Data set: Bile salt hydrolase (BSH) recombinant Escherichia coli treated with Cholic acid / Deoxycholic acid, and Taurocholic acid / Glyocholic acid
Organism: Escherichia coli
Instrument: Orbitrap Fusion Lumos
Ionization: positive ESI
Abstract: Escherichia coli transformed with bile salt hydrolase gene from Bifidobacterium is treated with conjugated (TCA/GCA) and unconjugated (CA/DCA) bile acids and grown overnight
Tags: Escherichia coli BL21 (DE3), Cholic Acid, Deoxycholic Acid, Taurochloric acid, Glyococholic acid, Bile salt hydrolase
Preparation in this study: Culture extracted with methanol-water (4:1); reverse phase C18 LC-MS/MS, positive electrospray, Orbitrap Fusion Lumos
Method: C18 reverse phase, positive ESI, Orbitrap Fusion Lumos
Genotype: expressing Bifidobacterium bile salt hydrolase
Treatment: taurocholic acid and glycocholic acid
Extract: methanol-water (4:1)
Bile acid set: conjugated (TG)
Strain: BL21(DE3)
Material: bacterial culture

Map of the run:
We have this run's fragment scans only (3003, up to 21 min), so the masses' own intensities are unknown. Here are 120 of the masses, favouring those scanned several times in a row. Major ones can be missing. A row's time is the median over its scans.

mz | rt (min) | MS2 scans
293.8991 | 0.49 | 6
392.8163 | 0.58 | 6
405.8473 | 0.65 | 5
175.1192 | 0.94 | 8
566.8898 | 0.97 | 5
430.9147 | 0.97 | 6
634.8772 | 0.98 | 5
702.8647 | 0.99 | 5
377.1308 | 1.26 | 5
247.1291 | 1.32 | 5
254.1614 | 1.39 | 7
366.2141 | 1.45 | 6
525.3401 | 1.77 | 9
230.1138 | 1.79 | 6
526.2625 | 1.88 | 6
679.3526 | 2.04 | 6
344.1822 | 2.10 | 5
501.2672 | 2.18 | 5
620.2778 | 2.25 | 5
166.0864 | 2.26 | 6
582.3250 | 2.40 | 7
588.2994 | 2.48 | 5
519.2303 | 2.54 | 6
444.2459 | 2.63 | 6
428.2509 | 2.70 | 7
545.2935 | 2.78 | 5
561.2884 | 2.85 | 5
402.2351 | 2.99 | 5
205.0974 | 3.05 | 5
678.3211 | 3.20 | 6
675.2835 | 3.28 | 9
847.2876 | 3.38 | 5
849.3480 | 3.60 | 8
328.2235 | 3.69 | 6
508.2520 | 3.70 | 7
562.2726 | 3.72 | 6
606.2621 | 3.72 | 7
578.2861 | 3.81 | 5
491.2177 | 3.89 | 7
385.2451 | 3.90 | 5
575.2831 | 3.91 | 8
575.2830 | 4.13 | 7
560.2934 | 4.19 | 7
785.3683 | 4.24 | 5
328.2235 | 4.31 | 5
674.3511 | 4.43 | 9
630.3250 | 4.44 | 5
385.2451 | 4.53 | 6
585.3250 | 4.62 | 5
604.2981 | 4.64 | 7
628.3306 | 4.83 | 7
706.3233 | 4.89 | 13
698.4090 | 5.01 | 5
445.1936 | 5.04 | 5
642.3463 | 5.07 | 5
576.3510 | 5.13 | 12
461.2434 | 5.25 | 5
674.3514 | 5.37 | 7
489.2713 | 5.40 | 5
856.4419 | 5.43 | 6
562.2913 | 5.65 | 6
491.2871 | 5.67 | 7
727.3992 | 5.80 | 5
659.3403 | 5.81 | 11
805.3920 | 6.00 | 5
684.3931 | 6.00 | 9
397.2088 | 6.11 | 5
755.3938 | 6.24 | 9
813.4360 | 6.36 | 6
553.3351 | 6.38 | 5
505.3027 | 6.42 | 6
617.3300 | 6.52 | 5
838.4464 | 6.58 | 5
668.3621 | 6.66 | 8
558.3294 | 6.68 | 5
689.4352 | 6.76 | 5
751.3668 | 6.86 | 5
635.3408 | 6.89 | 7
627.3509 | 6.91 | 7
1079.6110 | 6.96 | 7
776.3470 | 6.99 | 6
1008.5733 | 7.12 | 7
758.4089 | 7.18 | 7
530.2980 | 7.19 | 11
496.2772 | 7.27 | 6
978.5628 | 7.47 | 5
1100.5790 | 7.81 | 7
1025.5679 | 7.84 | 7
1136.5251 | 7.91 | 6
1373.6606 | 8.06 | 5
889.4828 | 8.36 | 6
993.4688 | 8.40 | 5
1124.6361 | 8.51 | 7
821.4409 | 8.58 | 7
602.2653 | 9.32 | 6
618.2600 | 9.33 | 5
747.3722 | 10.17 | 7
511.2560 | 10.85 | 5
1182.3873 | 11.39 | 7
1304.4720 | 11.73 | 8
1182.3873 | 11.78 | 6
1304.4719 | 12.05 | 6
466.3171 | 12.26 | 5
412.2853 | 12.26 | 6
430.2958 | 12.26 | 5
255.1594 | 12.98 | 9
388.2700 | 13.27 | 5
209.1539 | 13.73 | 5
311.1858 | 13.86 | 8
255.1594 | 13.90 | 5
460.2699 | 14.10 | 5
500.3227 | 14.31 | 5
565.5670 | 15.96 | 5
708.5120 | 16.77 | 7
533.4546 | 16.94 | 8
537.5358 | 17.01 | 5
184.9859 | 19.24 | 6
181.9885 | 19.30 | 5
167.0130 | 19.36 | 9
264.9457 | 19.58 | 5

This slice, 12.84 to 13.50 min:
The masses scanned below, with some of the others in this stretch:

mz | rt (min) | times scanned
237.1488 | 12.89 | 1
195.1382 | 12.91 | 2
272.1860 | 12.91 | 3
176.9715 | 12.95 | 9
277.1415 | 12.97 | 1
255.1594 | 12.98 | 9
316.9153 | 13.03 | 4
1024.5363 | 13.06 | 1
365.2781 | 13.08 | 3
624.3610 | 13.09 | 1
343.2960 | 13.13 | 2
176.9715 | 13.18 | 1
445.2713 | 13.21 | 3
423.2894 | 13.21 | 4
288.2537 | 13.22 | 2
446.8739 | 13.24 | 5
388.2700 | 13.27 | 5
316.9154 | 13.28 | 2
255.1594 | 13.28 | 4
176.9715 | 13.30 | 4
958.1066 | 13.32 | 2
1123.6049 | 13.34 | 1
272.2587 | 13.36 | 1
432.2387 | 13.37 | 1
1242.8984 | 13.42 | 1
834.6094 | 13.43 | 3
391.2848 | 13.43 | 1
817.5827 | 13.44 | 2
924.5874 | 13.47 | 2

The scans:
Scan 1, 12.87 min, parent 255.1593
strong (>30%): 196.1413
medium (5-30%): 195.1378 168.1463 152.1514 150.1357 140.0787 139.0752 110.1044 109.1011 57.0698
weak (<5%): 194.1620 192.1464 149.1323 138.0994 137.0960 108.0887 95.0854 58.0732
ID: Best ion formula, uncertain: C14H23O4+. Some main peaks are unassigned, so the spectrum may be mixed.

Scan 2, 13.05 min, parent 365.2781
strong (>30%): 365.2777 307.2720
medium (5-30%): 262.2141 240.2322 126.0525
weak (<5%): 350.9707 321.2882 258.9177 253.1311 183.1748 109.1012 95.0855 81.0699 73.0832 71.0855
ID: [M+Na]+ of C19H38N2O3: Lauramidopropyl betaine, CCCCCCCCCCCC(=O)NCCC[N+](C)(C)CC(=O)[O-], or an isomer much like it. Estimated probability 0.94. Likely class: Carboxylic acids and derivatives.
Fragment ions: 365.2777 C19H38N2NaO3+ (precursor) | 307.2720 C17H36N2NaO+ (C2H2O2 lost) | 262.2141 C15H29NNaO+ | 240.2322 C15H30NO+ | 126.0525 C4H9NNaO2+

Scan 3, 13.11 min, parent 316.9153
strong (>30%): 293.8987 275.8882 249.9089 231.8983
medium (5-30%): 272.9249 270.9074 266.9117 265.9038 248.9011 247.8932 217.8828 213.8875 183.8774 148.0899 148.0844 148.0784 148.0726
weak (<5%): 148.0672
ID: Likely inorganic or metal-containing ion. Estimated probability 0.80.

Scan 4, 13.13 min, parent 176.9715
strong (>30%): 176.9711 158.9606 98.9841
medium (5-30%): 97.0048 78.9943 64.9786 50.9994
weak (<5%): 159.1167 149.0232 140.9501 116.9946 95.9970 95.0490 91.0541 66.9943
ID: Tentatively Medronic acid, O=P(O)(O)CP(=O)(O)O (CH6O6P2, [M+H]+). Estimated probability 0.65.
Fragment ions: 176.9711 CH7O6P2+ (precursor) | 158.9606 CH5O5P2+ (H2O lost) | 97.0048 CH6O3P+ (HPO3 lost)
Structure candidates for CH6O6P2 [M+H]+, most likely first: Medronic acid, O=P(O)(O)CP(=O)(O)O, p=0.65 | none of these, p=0.35

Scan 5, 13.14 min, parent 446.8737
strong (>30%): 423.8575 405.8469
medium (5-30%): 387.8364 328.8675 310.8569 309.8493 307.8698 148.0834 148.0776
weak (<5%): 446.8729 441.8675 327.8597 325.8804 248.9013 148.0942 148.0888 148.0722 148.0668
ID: Likely inorganic or metal-containing ion. Estimated probability 0.80.

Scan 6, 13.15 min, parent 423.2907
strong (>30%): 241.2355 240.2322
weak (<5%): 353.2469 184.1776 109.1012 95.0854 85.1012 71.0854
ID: Ion formula C20H43N2O5S+; adduct and structure open.

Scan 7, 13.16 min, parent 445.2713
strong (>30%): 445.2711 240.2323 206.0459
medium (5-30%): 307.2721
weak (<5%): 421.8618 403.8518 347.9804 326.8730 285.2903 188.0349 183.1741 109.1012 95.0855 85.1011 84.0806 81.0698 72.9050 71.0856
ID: [M+Na]+ of C20H42N2O5S; probably CCCCCCCCCCCC(=O)NCCC[N+](C)(C)CC(O)CS(=O)(=O)[O-] or a near isomer. Estimated probability 0.78. Likely class: Fatty Acyls.
Fragment ions: 445.2711 C20H42N2NaO5S+ (precursor) | 307.2721 C17H36N2NaO+ | 240.2323 C15H30NO+ | 206.0459 C5H13NNaO4S+ | 109.1012 C8H13+ | 95.0855 C7H11+

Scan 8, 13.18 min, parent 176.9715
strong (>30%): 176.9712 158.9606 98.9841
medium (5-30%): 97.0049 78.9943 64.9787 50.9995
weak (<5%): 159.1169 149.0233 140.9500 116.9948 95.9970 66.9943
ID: Tentatively Medronic acid, O=P(O)(O)CP(=O)(O)O (CH6O6P2, [M+H]+). Estimated probability 0.65.
Fragment ions: 176.9712 CH7O6P2+ (precursor) | 158.9606 CH5O5P2+ (H2O lost) | 97.0049 CH6O3P+ (HPO3 lost)
Structure candidates for CH6O6P2 [M+H]+, most likely first: Medronic acid, O=P(O)(O)CP(=O)(O)O, p=0.65 | none of these, p=0.35

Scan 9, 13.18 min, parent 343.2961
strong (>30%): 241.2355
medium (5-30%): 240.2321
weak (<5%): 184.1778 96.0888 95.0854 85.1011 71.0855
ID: Appears at about the same time as scan 2, and together they fit one molecule, C19H38N2O3, as [M+Na]+ there and [M+H]+ here. The ion is then C19H39N2O3+.

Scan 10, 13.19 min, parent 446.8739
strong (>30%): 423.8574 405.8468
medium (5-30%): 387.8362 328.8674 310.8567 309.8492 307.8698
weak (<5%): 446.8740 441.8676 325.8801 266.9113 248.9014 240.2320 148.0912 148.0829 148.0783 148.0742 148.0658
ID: Likely inorganic or metal-containing ion. Estimated probability 0.80.

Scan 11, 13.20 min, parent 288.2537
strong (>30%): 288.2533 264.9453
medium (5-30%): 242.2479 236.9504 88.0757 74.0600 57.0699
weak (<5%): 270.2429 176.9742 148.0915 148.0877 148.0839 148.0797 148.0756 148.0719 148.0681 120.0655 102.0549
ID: Ion formula C16H34NO3+; adduct and structure open. Estimated probability 0.99.
Fragment ions: 288.2533 C16H34NO3+ (precursor) | 270.2429 C16H32NO2+ (H2O lost) | 242.2479 C15H32NO+ (CH2O2 lost) | 120.0655 C4H10NO3+ | 102.0549 C4H8NO2+ | 88.0757 C4H10NO+ | 74.0600 C3H8NO+ | 57.0699 C4H9+

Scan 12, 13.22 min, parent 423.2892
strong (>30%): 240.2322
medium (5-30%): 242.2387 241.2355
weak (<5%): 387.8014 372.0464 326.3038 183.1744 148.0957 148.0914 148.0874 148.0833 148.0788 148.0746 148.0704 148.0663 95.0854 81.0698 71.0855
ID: Appears at about the same time as scan 7, and together they fit one molecule, C20H42N2O5S, as [M+Na]+ there and [M+H]+ here. [M+H]+ of C20H42N2O5S; probably CCCCCCCCCCCC(=O)NCCC[N+](C)(C)CC(O)CS(=O)(=O)[O-] or a near isomer. Estimated probability 0.75.
Fragment ions: 240.2322 C15H30NO+

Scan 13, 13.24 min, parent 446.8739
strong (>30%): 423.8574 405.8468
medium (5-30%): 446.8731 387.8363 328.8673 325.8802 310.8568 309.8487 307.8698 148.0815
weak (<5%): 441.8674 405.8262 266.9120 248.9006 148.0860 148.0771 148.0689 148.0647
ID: Likely inorganic or metal-containing ion. Estimated probability 0.80.

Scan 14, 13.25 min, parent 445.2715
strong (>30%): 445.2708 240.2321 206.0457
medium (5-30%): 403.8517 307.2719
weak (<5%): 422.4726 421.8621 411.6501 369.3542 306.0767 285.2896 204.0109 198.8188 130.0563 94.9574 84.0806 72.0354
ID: [M+Na]+ of C20H42N2O5S; probably CCCCCCCCCCCC(=O)NCCC[N+](C)(C)CC(O)CS(=O)(=O)[O-] or a near isomer. Estimated probability 0.77.
Fragment ions: 445.2708 C20H42N2NaO5S+ (precursor) | 307.2719 C17H36N2NaO+ | 285.2896 C17H37N2O+ | 240.2321 C15H30NO+

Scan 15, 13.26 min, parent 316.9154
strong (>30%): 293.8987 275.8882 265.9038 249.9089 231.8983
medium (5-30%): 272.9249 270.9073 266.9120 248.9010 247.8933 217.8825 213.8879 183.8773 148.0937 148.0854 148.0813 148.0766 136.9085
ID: Likely inorganic or metal-containing ion. Estimated probability 0.80.

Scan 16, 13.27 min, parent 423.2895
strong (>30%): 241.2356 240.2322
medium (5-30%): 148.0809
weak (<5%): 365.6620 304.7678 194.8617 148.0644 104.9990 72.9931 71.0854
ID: Comes out with scan 7, and together they fit one molecule, C20H42N2O5S, as [M+Na]+ there and [M+H]+ here. The ion is then C20H43N2O5S+.

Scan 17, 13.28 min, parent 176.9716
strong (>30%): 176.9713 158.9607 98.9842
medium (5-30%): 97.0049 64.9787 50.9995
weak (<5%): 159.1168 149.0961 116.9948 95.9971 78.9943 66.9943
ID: Tentatively Medronic acid, O=P(O)(O)CP(=O)(O)O (CH6O6P2, [M+H]+). Estimated probability 0.65.
Fragment ions: 176.9713 CH7O6P2+ (precursor) | 158.9607 CH5O5P2+ (H2O lost) | 97.0049 CH6O3P+ (HPO3 lost)
Structure candidates for CH6O6P2 [M+H]+, most likely first: Medronic acid, O=P(O)(O)CP(=O)(O)O, p=0.65 | none of these, p=0.35

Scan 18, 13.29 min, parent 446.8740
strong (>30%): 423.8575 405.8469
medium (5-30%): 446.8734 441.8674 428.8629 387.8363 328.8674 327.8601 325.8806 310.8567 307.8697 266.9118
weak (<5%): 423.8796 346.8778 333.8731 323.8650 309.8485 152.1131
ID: Likely inorganic or metal-containing ion. Estimated probability 0.80.

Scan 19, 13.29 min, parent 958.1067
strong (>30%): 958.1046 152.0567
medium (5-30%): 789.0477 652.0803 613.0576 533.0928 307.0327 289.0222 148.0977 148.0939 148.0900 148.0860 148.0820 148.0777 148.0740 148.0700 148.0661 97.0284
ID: C28H35N9O23P3+; most likely C28H35N9O23P3 as [M]+. No structure assigned. Estimated probability 0.74.
Fragment ions: 958.1046 C28H35N9O23P3+ (precursor) | 789.0477 C24H24N8O17P3+ | 289.0222 C9H10N2O7P+ | 152.0567 C5H6N5O+ | 97.0284 C5H5O2+

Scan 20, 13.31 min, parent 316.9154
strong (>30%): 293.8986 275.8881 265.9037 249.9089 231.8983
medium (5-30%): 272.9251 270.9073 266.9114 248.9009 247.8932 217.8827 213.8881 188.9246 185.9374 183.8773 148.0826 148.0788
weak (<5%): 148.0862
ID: Likely inorganic or metal-containing ion. Estimated probability 0.80.

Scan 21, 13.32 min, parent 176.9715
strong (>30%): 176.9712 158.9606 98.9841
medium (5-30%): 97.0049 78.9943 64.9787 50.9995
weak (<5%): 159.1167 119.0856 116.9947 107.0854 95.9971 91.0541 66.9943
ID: Tentatively Medronic acid, O=P(O)(O)CP(=O)(O)O (CH6O6P2, [M+H]+). Estimated probability 0.65.
Fragment ions: 176.9712 CH7O6P2+ (precursor) | 158.9606 CH5O5P2+ (H2O lost) | 97.0049 CH6O3P+ (HPO3 lost)
Structure candidates for CH6O6P2 [M+H]+, most likely first: Medronic acid, O=P(O)(O)CP(=O)(O)O, p=0.65 | none of these, p=0.35

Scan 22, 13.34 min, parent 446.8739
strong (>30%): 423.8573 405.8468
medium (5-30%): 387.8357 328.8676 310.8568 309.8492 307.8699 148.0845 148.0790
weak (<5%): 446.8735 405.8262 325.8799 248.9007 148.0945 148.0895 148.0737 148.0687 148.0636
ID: Likely inorganic or metal-containing ion. Estimated probability 0.80.

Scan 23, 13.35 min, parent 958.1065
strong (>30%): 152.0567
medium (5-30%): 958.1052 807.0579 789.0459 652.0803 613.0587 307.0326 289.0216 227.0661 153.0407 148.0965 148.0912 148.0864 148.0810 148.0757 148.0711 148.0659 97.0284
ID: C28H35N9O23P3+; most likely C28H35N9O23P3 as [M]+. No structure assigned. Estimated probability 0.76.
Fragment ions: 958.1052 C28H35N9O23P3+ (precursor) | 153.0407 C5H5N4O2+ | 152.0567 C5H6N5O+ | 97.0284 C5H5O2+

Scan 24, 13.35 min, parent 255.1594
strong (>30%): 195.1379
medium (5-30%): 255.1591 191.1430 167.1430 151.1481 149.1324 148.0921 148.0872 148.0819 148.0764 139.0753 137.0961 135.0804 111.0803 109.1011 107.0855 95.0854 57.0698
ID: C14H23O4+; most likely C14H22O4 as [M+H]+. No structure assigned. Estimated probability 0.88.
Fragment ions: 255.1591 C14H23O4+ (precursor) | 195.1379 C12H19O2+ (C2H4O2 lost) | 191.1430 C13H19O+ (CH2O2 + H2O lost) | 167.1430 C11H19O+ (C3H4O3 lost) | 151.1481 C11H19+ | 149.1324 C11H17+ | 139.0753 C8H11O2+ | 137.0961 C9H13O+ | 135.0804 C9H11O+ | 111.0803 C7H11O+ | 109.1011 C8H13+ | 107.0855 C8H11+ | 95.0854 C7H11+ | 57.0698 C4H9+

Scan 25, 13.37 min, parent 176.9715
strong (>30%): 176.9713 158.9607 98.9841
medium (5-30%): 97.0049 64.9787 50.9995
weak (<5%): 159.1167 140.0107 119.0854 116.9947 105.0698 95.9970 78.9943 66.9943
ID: Tentatively Medronic acid, O=P(O)(O)CP(=O)(O)O (CH6O6P2, [M+H]+). Estimated probability 0.65. Likely class: Organic phosphonic acids and derivatives.
Fragment ions: 176.9713 CH7O6P2+ (precursor) | 158.9607 CH5O5P2+ (H2O lost) | 97.0049 CH6O3P+ (HPO3 lost)
Structure candidates for CH6O6P2 [M+H]+, most likely first: Medronic acid, O=P(O)(O)CP(=O)(O)O, p=0.65 | none of these, p=0.35

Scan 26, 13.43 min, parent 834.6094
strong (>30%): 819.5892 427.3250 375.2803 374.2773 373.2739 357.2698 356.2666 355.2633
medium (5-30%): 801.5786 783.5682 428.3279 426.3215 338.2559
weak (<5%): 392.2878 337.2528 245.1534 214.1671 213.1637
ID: Best ion formula, uncertain: C48H84NO10+.

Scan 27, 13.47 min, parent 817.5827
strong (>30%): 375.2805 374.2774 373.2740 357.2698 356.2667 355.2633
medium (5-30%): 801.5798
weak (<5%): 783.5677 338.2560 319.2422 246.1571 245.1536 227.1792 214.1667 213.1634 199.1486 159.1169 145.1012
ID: Ion formula C48H81O10+; adduct and structure open. Some main peaks are unassigned, so the spectrum may be mixed.

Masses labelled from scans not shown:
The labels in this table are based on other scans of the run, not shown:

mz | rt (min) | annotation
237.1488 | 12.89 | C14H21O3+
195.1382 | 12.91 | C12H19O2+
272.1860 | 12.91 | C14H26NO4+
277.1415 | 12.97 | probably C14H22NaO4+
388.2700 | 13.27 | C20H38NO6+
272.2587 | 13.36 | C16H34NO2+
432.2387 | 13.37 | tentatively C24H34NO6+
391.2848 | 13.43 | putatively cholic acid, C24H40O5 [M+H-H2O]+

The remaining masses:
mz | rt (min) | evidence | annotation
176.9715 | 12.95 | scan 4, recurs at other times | tentatively Medronic acid, CH6O6P2 [M+H]+ (perhaps background, or a peak's tail)
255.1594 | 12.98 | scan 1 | tentatively C14H23O4+ (the spectrum may be mixed)
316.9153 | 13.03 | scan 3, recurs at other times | probably an inorganic or metal-containing ion (perhaps background, or a peak's tail)
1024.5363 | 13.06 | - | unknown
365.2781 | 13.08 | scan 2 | Lauramidopropyl betaine or an isomer, C19H38N2O3 [M+Na]+, usually a lab contaminant
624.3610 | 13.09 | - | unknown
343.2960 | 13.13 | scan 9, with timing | probably [M+H]+ of the molecule that gives 365.2781 (Lauramidopropyl betaine or an isomer), usually a lab contaminant
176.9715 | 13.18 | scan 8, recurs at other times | tentatively Medronic acid, CH6O6P2 [M+H]+ (perhaps background, or a peak's tail)
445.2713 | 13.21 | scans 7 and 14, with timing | probably [M+Na]+ of the molecule that gives 423.2894 (C20H42N2O5S), usually a lab contaminant
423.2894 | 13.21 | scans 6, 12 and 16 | likely CCCCCCCCCCCC(=O)NCCC[N+](C)(C)CC(O)CS(=O)(=O)[O-] or an isomer, C20H42N2O5S [M+H]+, usually a lab contaminant
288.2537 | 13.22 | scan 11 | C16H34NO3+
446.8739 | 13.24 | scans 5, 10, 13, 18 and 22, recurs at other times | probably an inorganic or metal-containing ion (perhaps background, or a peak's tail)
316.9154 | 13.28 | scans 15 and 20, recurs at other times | probably an inorganic or metal-containing ion (perhaps background, or a peak's tail)
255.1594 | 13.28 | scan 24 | probably C14H22O4 [M+H]+
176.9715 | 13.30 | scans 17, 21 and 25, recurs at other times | tentatively Medronic acid, CH6O6P2 [M+H]+ (perhaps background, or a peak's tail)
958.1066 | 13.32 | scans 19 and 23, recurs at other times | probably C28H35N9O23P3 [M]+ (perhaps background, or a peak's tail)
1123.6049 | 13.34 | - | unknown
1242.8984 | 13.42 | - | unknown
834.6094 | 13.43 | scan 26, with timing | probably [2M+NH4]+ of the molecule that gives 391.2848 (putatively cholic acid)
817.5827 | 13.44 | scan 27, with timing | probably [2M+H]+ of the molecule that gives 391.2848 (putatively cholic acid)
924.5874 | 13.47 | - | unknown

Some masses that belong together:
- At 13.08 min, 2 masses probably come from one molecule, Lauramidopropyl betaine or an isomer (C19H38N2O3), usually a lab contaminant: 365.2781 [M+Na]+ and 343.2960 [M+H]+.
- At 13.21 min, 2 masses probably come from one molecule, likely CCCCCCCCCCCC(=O)NCCC[N+](C)(C)CC(O)CS(=O)(=O)[O-] or an isomer (C20H42N2O5S), usually a lab contaminant: 423.2894 [M+H]+ and 445.2713 [M+Na]+.
- At 13.43 min, 3 masses probably come from one molecule, putatively cholic acid (C24H40O5): 391.2848 [M+H-H2O]+, 817.5827 [2M+H]+ and 834.6094 [2M+NH4]+.